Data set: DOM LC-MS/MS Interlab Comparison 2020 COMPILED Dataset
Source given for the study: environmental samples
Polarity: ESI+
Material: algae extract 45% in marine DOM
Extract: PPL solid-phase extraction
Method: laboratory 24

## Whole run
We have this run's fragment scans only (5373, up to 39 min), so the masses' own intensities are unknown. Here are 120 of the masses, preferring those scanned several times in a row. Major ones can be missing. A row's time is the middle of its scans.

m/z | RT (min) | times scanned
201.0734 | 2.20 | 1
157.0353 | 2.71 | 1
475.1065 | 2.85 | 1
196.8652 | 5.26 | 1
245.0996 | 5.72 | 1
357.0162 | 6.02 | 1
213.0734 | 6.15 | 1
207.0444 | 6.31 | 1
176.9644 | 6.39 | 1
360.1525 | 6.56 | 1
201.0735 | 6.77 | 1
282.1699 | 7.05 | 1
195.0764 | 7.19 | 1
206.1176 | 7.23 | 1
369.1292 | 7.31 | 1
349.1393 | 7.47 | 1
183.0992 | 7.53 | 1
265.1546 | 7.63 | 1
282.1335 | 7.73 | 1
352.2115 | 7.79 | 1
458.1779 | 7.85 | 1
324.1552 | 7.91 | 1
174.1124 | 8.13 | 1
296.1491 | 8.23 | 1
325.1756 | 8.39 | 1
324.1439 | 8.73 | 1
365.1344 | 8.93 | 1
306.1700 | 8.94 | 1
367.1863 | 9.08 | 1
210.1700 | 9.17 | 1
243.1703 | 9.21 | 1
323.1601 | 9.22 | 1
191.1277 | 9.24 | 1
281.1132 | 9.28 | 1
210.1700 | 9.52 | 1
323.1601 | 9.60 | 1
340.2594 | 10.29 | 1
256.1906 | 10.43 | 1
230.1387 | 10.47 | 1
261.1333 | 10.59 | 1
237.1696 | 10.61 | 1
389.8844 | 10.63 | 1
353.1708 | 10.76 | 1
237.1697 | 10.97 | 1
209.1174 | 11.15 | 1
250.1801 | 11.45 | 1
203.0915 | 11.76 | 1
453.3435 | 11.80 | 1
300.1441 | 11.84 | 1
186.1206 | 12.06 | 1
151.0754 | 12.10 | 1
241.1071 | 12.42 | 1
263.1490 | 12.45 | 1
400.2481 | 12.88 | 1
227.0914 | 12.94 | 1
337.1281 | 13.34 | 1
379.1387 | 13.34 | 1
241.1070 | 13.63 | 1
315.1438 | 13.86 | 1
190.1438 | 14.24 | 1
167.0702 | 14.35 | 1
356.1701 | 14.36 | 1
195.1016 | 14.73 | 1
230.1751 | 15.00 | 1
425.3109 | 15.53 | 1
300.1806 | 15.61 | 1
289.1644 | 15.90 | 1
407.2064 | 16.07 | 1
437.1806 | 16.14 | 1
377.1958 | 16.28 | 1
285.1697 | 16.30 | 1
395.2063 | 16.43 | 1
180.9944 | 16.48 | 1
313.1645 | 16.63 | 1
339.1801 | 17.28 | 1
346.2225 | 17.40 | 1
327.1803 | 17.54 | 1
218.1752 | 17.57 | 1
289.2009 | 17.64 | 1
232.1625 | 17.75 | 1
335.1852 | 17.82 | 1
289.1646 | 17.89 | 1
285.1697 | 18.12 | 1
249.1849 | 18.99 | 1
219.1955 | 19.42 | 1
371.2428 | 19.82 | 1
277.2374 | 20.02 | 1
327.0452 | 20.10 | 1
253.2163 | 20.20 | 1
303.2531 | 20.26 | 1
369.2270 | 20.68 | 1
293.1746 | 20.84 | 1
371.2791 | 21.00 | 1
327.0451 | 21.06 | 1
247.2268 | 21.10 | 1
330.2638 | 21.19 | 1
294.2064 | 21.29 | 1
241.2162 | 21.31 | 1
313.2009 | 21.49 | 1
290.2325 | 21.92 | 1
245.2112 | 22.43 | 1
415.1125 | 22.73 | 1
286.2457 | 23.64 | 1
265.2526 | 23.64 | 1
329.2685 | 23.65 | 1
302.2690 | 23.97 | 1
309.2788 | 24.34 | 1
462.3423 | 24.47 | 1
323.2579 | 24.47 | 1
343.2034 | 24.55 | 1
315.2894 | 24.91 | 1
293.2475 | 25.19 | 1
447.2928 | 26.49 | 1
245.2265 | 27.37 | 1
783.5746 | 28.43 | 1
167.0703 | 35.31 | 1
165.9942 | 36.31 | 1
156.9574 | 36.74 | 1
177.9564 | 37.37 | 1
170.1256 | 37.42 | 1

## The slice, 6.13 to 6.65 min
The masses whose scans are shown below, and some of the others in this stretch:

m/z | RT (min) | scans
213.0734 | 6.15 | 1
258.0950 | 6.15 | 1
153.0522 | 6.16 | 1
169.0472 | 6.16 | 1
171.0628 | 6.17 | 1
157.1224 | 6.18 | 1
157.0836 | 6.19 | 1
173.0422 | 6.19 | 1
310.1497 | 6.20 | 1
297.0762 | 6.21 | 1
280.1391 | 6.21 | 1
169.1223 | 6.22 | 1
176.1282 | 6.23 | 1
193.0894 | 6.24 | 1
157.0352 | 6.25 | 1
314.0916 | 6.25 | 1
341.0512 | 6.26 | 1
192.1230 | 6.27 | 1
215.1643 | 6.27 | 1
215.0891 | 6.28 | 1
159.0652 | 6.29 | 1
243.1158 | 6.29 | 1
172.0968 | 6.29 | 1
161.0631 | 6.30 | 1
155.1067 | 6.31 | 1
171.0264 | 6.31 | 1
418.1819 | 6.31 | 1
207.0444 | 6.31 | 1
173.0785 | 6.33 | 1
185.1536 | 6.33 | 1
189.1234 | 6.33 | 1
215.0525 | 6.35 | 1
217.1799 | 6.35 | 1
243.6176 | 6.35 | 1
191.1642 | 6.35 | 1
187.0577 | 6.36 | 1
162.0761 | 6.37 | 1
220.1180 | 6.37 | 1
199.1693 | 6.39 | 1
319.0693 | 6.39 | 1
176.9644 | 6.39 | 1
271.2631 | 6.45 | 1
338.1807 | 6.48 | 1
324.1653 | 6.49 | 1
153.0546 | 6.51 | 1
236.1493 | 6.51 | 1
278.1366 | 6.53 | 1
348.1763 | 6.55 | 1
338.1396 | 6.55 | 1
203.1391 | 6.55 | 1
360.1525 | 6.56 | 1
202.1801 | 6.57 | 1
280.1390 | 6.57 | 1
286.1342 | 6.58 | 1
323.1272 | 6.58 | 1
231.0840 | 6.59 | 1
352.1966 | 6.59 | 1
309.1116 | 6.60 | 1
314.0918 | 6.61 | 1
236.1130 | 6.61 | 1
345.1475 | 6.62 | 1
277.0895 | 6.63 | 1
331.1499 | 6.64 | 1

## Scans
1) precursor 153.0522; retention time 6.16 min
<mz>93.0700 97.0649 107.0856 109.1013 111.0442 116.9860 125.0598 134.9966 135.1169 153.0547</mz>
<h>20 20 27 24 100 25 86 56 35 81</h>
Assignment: The ion is C8H9O3+.
Annotated peaks:
- 97.0649 = C6H9O+
- 111.0442 = C6H7O2+
- 125.0598 = C7H9O2+
- 153.0547 = precursor

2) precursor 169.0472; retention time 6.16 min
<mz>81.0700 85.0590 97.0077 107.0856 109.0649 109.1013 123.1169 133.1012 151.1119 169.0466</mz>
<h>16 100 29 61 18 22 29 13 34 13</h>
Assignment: Tentative composition C6H10NaO4+. Much of the strong signal is not assigned to this ion.

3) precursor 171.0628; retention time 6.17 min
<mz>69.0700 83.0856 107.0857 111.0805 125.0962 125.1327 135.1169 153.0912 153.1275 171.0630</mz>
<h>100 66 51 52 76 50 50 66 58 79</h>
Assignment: Likely formula C6H12O4 ([M+Na]+, ion C6H12NaO4+).

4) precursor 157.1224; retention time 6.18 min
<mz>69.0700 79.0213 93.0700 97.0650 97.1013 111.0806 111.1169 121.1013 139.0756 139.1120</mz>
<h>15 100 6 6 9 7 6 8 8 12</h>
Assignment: Likely formula C9H16O2 ([M+H]+, ion C9H17O2+). Much of the strong signal is not assigned to this ion.

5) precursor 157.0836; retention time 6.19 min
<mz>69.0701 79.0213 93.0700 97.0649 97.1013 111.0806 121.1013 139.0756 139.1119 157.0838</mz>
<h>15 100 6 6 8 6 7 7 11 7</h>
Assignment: Tentative composition C6H14NaO3+. Much of the strong signal is not assigned to this ion.

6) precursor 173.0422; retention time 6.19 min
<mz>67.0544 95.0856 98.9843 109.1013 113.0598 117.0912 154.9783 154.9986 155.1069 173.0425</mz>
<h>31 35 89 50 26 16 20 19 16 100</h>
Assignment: Unknown.

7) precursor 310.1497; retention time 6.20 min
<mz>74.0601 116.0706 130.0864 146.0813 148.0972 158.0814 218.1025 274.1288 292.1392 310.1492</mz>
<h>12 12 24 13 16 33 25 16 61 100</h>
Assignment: Likely formula C12H23NO8 ([M+H]+, ion C12H24NO8+).
Annotated peaks:
- 74.0601 = C3H8NO+
- 116.0706 = C5H10NO2+
- 130.0864 = C6H12NO2+
- 146.0813 = C6H12NO3+
- 148.0972 = C6H14NO3+
- 158.0814 = C7H12NO3+
- 218.1025 = C9H16NO5+
- 274.1288 = C12H20NO6+
- 292.1392 = C12H22NO7+
- 310.1492 = precursor

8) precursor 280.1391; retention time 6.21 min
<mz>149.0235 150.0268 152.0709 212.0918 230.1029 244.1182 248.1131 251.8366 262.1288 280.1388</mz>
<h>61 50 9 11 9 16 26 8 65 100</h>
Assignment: Likely formula C11H21NO7 ([M+H]+, ion C11H22NO7+).
Annotated peaks:
- 149.0235 = C8H5O3+
- 152.0709 = C8H10NO2+
- 212.0918 = C10H14NO4+
- 230.1029 = C10H16NO5+
- 244.1182 = C11H18NO5+
- 248.1131 = C10H18NO6+
- 262.1288 = C11H20NO6+
- 280.1388 = precursor

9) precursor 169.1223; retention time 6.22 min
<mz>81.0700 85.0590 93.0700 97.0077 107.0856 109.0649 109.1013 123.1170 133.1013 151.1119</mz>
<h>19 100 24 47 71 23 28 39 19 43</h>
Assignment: Likely formula C10H16O2 ([M+H]+, ion C10H17O2+).
Annotated peaks:
- 81.0700 = C6H9+
- 93.0700 = C7H9+
- 107.0856 = C8H11+
- 109.0649 = C7H9O+
- 109.1013 = C8H13+
- 123.1170 = C9H15+
- 133.1013 = C10H13+
- 151.1119 = C10H15O+

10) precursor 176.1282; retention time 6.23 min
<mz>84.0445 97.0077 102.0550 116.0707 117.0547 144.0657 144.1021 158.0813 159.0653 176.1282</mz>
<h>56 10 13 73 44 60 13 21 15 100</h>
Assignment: Likely formula C8H17NO3 ([M+H]+, ion C8H18NO3+).
Annotated peaks:
- 84.0445 = C4H6NO+
- 102.0550 = C4H8NO2+
- 116.0707 = C5H10NO2+
- 117.0547 = C5H9O3+
- 144.1021 = C7H14NO2+
- 176.1282 = precursor

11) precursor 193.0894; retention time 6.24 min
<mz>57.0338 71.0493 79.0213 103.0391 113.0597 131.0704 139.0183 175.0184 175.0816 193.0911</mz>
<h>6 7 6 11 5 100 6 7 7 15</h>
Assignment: Tentative composition C8H17O3S+.
Annotated peaks:
- 57.0338 = C3H5O+
- 71.0493 = C4H7O+
- 79.0213 = C2H7OS+
- 103.0391 = C4H7O3+
- 113.0597 = C6H9O2+
- 131.0704 = C6H11O3+
- 193.0911 = precursor

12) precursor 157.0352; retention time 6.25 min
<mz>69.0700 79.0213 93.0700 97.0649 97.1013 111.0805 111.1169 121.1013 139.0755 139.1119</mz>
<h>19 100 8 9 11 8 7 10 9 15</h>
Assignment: Tentative composition C4H13O2S2+.
Annotated peaks:
- 79.0213 = C2H7OS+

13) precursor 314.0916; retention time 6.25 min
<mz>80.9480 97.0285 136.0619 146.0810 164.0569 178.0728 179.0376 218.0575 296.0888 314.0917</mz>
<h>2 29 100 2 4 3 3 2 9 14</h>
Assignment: [M+H]+ of C11H15N5O4S, probably 5'-Deoxy-5'-(methylsulfinyl)adenosine, C[S+]([O-])CC1OC(n2cnc3c(N)ncnc32)C(O)C1O. Class: 5'-deoxyribonucleosides.
Possible structures for C11H15N5O4S [M+H]+ (probability):
- 71% 5'-Deoxy-5'-(methylsulfinyl)adenosine, C[S+]([O-])CC1OC(n2cnc3c(N)ncnc32)C(O)C1O
- 29% something else
Annotated peaks:
- 97.0285 = C5H5O2+
- 136.0619 = C5H6N5+ protonated adenine
- 314.0917 = precursor

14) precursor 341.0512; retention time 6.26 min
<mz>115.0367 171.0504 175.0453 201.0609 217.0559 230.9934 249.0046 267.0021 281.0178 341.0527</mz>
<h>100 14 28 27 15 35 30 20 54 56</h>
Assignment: Tentative composition C9H18NaO10S+.
Annotated peaks:
- 115.0367 = C3H8NaO3+
- 171.0504 = C4H11O7+
- 201.0609 = C5H13O8+
- 217.0559 = C5H13O9+
- 249.0046 = C6H10NaO7S+
- 341.0527 = precursor

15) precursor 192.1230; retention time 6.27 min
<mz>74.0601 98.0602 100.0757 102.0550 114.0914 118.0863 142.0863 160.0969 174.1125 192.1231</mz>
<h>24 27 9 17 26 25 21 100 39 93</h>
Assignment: Likely formula C8H17NO4 ([M+H]+, ion C8H18NO4+).
Annotated peaks:
- 74.0601 = C3H8NO+
- 98.0602 = C5H8NO+
- 100.0757 = C5H10NO+
- 102.0550 = C4H8NO2+
- 114.0914 = C6H12NO+
- 118.0863 = C5H12NO2+
- 142.0863 = C7H12NO2+
- 160.0969 = C7H14NO3+
- 174.1125 = C8H16NO3+
- 192.1231 = precursor

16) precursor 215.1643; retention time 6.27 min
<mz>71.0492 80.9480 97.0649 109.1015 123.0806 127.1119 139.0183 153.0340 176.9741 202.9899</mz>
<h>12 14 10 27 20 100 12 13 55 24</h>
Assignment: Likely formula C12H22O3 ([M+H]+, ion C12H23O3+).
Annotated peaks:
- 71.0492 = C4H7O+
- 97.0649 = C6H9O+
- 109.1015 = C8H13+
- 127.1119 = C8H15O+

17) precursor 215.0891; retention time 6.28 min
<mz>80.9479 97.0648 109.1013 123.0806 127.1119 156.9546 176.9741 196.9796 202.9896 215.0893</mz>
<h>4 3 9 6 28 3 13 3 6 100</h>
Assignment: Likely formula C8H16O5 ([M+Na]+, ion C8H16NaO5+). This scan alone may not settle the call.
Annotated peaks:
- 97.0648 = C6H9O+
- 123.0806 = C8H11O+
- 215.0893 = precursor

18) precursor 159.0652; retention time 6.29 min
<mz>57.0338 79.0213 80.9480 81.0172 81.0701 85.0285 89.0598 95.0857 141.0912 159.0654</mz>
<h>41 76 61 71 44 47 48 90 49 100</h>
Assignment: Likely formula C7H10O4 ([M+H]+, ion C7H11O4+).

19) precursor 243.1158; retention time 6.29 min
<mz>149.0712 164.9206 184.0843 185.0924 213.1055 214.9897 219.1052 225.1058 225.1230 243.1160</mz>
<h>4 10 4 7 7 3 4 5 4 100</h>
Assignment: Losses from the precursor: H2O to 225.1058, CH2O to 213.1055.

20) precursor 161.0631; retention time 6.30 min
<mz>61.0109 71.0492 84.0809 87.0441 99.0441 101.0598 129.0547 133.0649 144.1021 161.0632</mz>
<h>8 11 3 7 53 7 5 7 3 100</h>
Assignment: Tentative composition C7H13O2S+. This spectrum alone may not be enough to confirm it.
Annotated peaks:
- 61.0109 = C2H5S+
- 71.0492 = C4H7O+
- 87.0441 = C4H7O2+
- 99.0441 = C5H7O2+
- 101.0598 = C5H9O2+
- 161.0632 = precursor

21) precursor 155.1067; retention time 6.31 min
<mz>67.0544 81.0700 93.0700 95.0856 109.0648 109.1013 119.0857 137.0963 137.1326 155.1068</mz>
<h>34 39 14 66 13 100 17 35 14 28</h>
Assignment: The ion is C9H15O2+.
Annotated peaks:
- 67.0544 = C5H7+
- 81.0700 = C6H9+
- 93.0700 = C7H9+
- 95.0856 = C7H11+
- 109.0648 = C7H9O+
- 109.1013 = C8H13+
- 119.0857 = C9H11+
- 137.0963 = C9H13O+
- 155.1068 = precursor

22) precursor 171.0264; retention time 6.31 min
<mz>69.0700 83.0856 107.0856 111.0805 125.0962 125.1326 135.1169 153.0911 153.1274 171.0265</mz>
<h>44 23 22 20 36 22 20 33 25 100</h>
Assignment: Likely formula C5H8O5 ([M+Na]+, ion C5H8NaO5+). Much of the strong signal is not assigned to this ion.

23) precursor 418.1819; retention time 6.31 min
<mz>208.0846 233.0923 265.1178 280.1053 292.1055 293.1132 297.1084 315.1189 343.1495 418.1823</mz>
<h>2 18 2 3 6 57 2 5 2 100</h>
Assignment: Ranked ion formulas (unconfirmed): C17H28N3O9+, score 0.20.

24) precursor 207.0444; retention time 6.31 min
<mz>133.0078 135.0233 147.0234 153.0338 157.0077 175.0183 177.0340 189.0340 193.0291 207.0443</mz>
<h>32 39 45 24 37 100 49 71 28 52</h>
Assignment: Losses from the precursor: H2O to 189.0340, CH2O to 177.0340, CH4O to 175.0183, C2H4O2 to 147.0234.

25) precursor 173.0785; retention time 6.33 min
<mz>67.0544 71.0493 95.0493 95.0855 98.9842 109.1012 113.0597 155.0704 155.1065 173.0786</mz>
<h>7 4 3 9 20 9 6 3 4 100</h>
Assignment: Tentative composition C6H14NaO4+.

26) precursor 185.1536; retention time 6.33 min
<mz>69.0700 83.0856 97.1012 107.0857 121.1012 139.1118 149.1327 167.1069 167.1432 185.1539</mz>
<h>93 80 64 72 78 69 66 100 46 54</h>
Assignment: The ion is C11H21O2+.
Annotated peaks:
- 69.0700 = C5H9+
- 83.0856 = C6H11+
- 97.1012 = C7H13+
- 107.0857 = C8H11+
- 121.1012 = C9H13+
- 139.1118 = C9H15O+
- 149.1327 = C11H17+
- 167.1432 = C11H19O+
- 185.1539 = precursor

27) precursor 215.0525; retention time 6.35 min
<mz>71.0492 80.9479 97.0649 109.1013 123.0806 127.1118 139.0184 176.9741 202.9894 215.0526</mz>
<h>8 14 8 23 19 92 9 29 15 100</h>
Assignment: Likely formula C7H12O6 ([M+Na]+, ion C7H12NaO6+).

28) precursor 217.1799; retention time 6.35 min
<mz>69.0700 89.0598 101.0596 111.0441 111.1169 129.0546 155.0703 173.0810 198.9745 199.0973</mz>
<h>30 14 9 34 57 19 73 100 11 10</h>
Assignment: Likely formula C12H24O3 ([M+H]+, ion C12H25O3+).

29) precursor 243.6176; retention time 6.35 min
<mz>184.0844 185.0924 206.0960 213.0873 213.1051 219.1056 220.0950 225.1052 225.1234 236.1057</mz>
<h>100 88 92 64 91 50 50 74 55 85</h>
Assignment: Unassigned.

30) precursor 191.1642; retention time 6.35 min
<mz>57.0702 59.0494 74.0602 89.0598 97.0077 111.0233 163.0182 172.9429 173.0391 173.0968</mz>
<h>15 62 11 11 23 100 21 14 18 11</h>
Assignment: Likely formula C10H22O3 ([M+H]+, ion C10H23O3+).

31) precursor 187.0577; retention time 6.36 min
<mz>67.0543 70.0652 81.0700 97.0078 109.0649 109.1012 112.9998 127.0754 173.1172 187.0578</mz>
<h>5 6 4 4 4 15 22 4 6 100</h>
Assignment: No confident match or formula.

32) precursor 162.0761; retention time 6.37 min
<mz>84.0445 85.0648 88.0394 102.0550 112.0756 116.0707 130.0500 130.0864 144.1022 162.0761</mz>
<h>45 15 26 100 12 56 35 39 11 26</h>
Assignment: Likely formula C6H11NO4 ([M+H]+, ion C6H12NO4+).
Annotated peaks:
- 84.0445 = C4H6NO+
- 85.0648 = C5H9O+
- 88.0394 = C3H6NO2+
- 102.0550 = C4H8NO2+
- 116.0707 = C5H10NO2+
- 130.0500 = C5H8NO3+
- 162.0761 = precursor

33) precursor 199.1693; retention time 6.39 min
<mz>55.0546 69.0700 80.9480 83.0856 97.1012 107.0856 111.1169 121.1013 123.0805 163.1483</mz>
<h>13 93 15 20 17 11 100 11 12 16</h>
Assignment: Likely formula C12H22O2 ([M+H]+, ion C12H23O2+).
Annotated peaks:
- 55.0546 = C4H7+
- 69.0700 = C5H9+
- 83.0856 = C6H11+
- 97.1012 = C7H13+
- 107.0856 = C8H11+
- 111.1169 = C8H15+
- 121.1013 = C9H13+
- 163.1483 = C12H19+

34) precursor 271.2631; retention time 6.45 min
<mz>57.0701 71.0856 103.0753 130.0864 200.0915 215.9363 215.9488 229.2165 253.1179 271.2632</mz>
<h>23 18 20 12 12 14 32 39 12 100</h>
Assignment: Losses from the precursor: C3H6 to 229.2165. Low-mass fragments fit 103.0753 C5H11O2+, 71.0856 C5H11+, 57.0701 C4H9+.

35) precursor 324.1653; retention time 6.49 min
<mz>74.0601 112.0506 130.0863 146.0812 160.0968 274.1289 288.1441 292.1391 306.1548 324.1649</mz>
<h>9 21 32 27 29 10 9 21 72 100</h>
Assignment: Likely formula C13H25NO8 ([M+H]+, ion C13H26NO8+).
Annotated peaks:
- 74.0601 = C3H8NO+
- 130.0863 = C6H12NO2+
- 146.0812 = C6H12NO3+
- 160.0968 = C7H14NO3+
- 274.1289 = C12H20NO6+
- 288.1441 = C13H22NO6+
- 292.1391 = C12H22NO7+
- 306.1548 = C13H24NO7+
- 324.1649 = precursor

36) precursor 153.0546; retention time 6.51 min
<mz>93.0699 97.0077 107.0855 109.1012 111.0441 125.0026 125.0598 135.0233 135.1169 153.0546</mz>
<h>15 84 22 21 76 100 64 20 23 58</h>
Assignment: Likely formula C8H8O3 ([M+H]+, ion C8H9O3+).

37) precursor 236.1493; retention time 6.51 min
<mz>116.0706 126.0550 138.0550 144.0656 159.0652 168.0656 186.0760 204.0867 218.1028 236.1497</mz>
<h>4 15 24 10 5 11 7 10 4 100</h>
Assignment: Low-mass fragments fit 116.0706 C5H10NO2+.

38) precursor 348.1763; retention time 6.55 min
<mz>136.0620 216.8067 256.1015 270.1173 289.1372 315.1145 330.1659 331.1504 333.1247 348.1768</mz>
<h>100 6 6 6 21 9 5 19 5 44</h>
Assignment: Losses from the precursor: NH3 to 331.1504. Low-mass fragments fit 136.0620 C5H6N5+.

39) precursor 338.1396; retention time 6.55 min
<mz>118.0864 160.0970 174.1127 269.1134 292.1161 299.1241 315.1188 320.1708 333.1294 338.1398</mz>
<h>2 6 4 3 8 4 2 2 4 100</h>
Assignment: Low-mass fragments fit 174.1127 C8H16NO3+, 160.0970 C7H14NO3+, 118.0864 C5H12NO2+.

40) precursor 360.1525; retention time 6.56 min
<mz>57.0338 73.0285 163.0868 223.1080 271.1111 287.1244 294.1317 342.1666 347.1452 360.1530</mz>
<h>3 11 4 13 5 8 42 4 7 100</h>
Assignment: Low-mass fragments fit 73.0285 C3H5O2+, 57.0338 C3H5O+.

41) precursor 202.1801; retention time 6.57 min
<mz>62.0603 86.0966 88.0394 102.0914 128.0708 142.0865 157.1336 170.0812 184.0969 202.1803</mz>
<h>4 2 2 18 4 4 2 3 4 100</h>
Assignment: Tentatively 4-Hydroxy-1-(2-hydroxyethyl)-2,2,6,6-tetramethylpiperidine, CC1(C)CC(O)CC(C)(C)N1CCO or a related isomer (C11H23NO2, [M+H]+).
Possible structures for C11H23NO2 [M+H]+ (probability):
- 27% 4-Hydroxy-1-(2-hydroxyethyl)-2,2,6,6-tetramethylpiperidine, CC1(C)CC(O)CC(C)(C)N1CCO
- 73% something else
Annotated peaks:
- 62.0603 = C2H8NO+
- 86.0966 = C5H12N+
- 88.0394 = C3H6NO2+
- 102.0914 = C5H12NO+
- 202.1803 = precursor

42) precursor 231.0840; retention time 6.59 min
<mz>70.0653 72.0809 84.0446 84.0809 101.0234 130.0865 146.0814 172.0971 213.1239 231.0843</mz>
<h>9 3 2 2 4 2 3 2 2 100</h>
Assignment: Low-mass fragments fit 84.0809 C5H10N+, 84.0446 C4H6NO+, 72.0809 C4H10N+, 70.0653 C4H8N+.

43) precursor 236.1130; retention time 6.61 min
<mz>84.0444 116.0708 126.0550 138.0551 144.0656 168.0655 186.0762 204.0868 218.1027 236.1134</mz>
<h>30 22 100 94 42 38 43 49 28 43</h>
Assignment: [M+H]+ of C9H17NO6; probably Methyl 2-acetamido-2-deoxy-glucopyranoside, COC1OC(CO)C(O)C(O)C1NC(C)=O or a near isomer. Class: Organooxygen compounds.
Annotated peaks:
- 84.0444 = C4H6NO+
- 116.0708 = C5H10NO2+
- 126.0550 = C6H8NO2+
- 138.0551 = C7H8NO2+
- 144.0656 = C6H10NO3+
- 168.0655 = C8H10NO3+
- 186.0762 = C8H12NO4+
- 204.0868 = C8H14NO5+
- 218.1027 = C9H16NO5+
- 236.1134 = precursor

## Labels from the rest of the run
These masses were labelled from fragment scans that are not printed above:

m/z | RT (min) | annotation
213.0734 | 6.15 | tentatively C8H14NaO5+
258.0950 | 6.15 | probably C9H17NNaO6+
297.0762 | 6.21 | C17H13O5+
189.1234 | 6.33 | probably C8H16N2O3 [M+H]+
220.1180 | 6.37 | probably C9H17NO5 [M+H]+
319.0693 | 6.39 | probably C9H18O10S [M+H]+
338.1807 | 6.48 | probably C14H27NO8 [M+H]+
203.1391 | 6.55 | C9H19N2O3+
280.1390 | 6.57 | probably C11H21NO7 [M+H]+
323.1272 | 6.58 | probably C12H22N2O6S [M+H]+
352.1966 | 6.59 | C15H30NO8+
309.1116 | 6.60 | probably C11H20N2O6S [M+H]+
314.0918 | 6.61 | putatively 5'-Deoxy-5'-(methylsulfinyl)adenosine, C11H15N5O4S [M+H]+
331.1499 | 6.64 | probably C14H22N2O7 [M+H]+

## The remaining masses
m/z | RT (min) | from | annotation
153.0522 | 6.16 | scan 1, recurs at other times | C8H9O3+ (perhaps background, or a peak's tail)
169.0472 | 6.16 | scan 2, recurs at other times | tentatively C6H10NaO4+ (the spectrum may be mixed) (perhaps background, or a peak's tail)
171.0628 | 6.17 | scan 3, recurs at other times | probably C6H12O4 [M+Na]+ (perhaps background, or a peak's tail)
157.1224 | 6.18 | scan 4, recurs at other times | probably C9H16O2 [M+H]+ (the spectrum may be mixed) (perhaps background, or a peak's tail)
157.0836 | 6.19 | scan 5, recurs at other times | tentatively C6H14NaO3+ (the spectrum may be mixed) (perhaps background, or a peak's tail)
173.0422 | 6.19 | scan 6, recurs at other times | no label (perhaps background, or a peak's tail)
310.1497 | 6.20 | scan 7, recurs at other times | probably C12H23NO8 [M+H]+ (perhaps background, or a peak's tail)
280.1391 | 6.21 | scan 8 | probably C11H21NO7 [M+H]+
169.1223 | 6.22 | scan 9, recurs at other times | probably C10H16O2 [M+H]+ (perhaps background, or a peak's tail)
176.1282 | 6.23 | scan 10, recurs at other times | probably C8H17NO3 [M+H]+ (perhaps background, or a peak's tail)
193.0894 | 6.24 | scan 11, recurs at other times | tentatively C8H17O3S+ (perhaps background, or a peak's tail)
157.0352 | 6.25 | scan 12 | tentatively C4H13O2S2+
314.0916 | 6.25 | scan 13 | likely 5'-Deoxy-5'-(methylsulfinyl)adenosine, C11H15N5O4S [M+H]+
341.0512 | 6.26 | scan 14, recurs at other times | tentatively C9H18NaO10S+ (perhaps background, or a peak's tail)
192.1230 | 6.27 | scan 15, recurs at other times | probably C8H17NO4 [M+H]+ (perhaps background, or a peak's tail)
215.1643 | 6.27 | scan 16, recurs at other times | probably C12H22O3 [M+H]+ (perhaps background, or a peak's tail)
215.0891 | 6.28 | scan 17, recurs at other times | probably C8H16O5 [M+Na]+ (perhaps background, or a peak's tail)
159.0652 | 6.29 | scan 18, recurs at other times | probably C7H10O4 [M+H]+ (perhaps background, or a peak's tail)
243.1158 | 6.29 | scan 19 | no label
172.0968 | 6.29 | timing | probably [M+H-NH3]+ of the molecule that gives 189.1234 (C8H16N2O3)
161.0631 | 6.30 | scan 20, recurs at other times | tentatively C7H13O2S+ (perhaps background, or a peak's tail)
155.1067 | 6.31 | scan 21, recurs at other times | C9H15O2+ (perhaps background, or a peak's tail)
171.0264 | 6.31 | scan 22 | probably C5H8O5 [M+Na]+ (the spectrum may be mixed)
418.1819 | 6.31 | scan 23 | no label
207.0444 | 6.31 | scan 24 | no label
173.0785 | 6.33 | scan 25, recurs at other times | tentatively C6H14NaO4+ (perhaps background, or a peak's tail)
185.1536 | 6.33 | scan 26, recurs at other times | C11H21O2+ (perhaps background, or a peak's tail)
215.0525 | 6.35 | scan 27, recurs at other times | probably C7H12O6 [M+Na]+ (perhaps background, or a peak's tail)
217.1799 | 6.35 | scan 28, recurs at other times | probably C12H24O3 [M+H]+ (perhaps background, or a peak's tail)
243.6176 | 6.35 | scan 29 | no label
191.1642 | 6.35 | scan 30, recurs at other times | probably C10H22O3 [M+H]+ (perhaps background, or a peak's tail)
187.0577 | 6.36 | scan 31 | no label
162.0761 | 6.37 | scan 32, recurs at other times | probably C6H11NO4 [M+H]+ (perhaps background, or a peak's tail)
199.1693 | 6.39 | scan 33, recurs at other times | probably C12H22O2 [M+H]+ (perhaps background, or a peak's tail)
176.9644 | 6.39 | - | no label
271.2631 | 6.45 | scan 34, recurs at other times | no label (perhaps background, or a peak's tail)
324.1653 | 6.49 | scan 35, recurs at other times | probably C13H25NO8 [M+H]+ (perhaps background, or a peak's tail)
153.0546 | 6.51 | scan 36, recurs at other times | probably C8H8O3 [M+H]+ (perhaps background, or a peak's tail)
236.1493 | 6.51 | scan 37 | no label
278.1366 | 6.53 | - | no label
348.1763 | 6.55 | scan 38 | no label
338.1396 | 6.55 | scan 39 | no label
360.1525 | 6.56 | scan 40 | no label
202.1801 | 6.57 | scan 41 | tentatively 4-Hydroxy-1-(2-hydroxyethyl)-2,2,6,6-tetramethylpiperidine or an isomer, C11H23NO2 [M+H]+, usually a lab contaminant
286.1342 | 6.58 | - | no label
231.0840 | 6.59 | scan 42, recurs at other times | no label (perhaps background, or a peak's tail)
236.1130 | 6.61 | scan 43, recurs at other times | likely Methyl 2-acetamido-2-deoxy-glucopyranoside or an isomer, C9H17NO6 [M+H]+ (perhaps background, or a peak's tail)
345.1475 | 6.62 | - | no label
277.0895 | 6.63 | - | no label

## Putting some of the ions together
- At 6.33 min, 2 masses probably come from one molecule, C8H16N2O3: 189.1234 [M+H]+ and 172.0968 [M+H-NH3]+.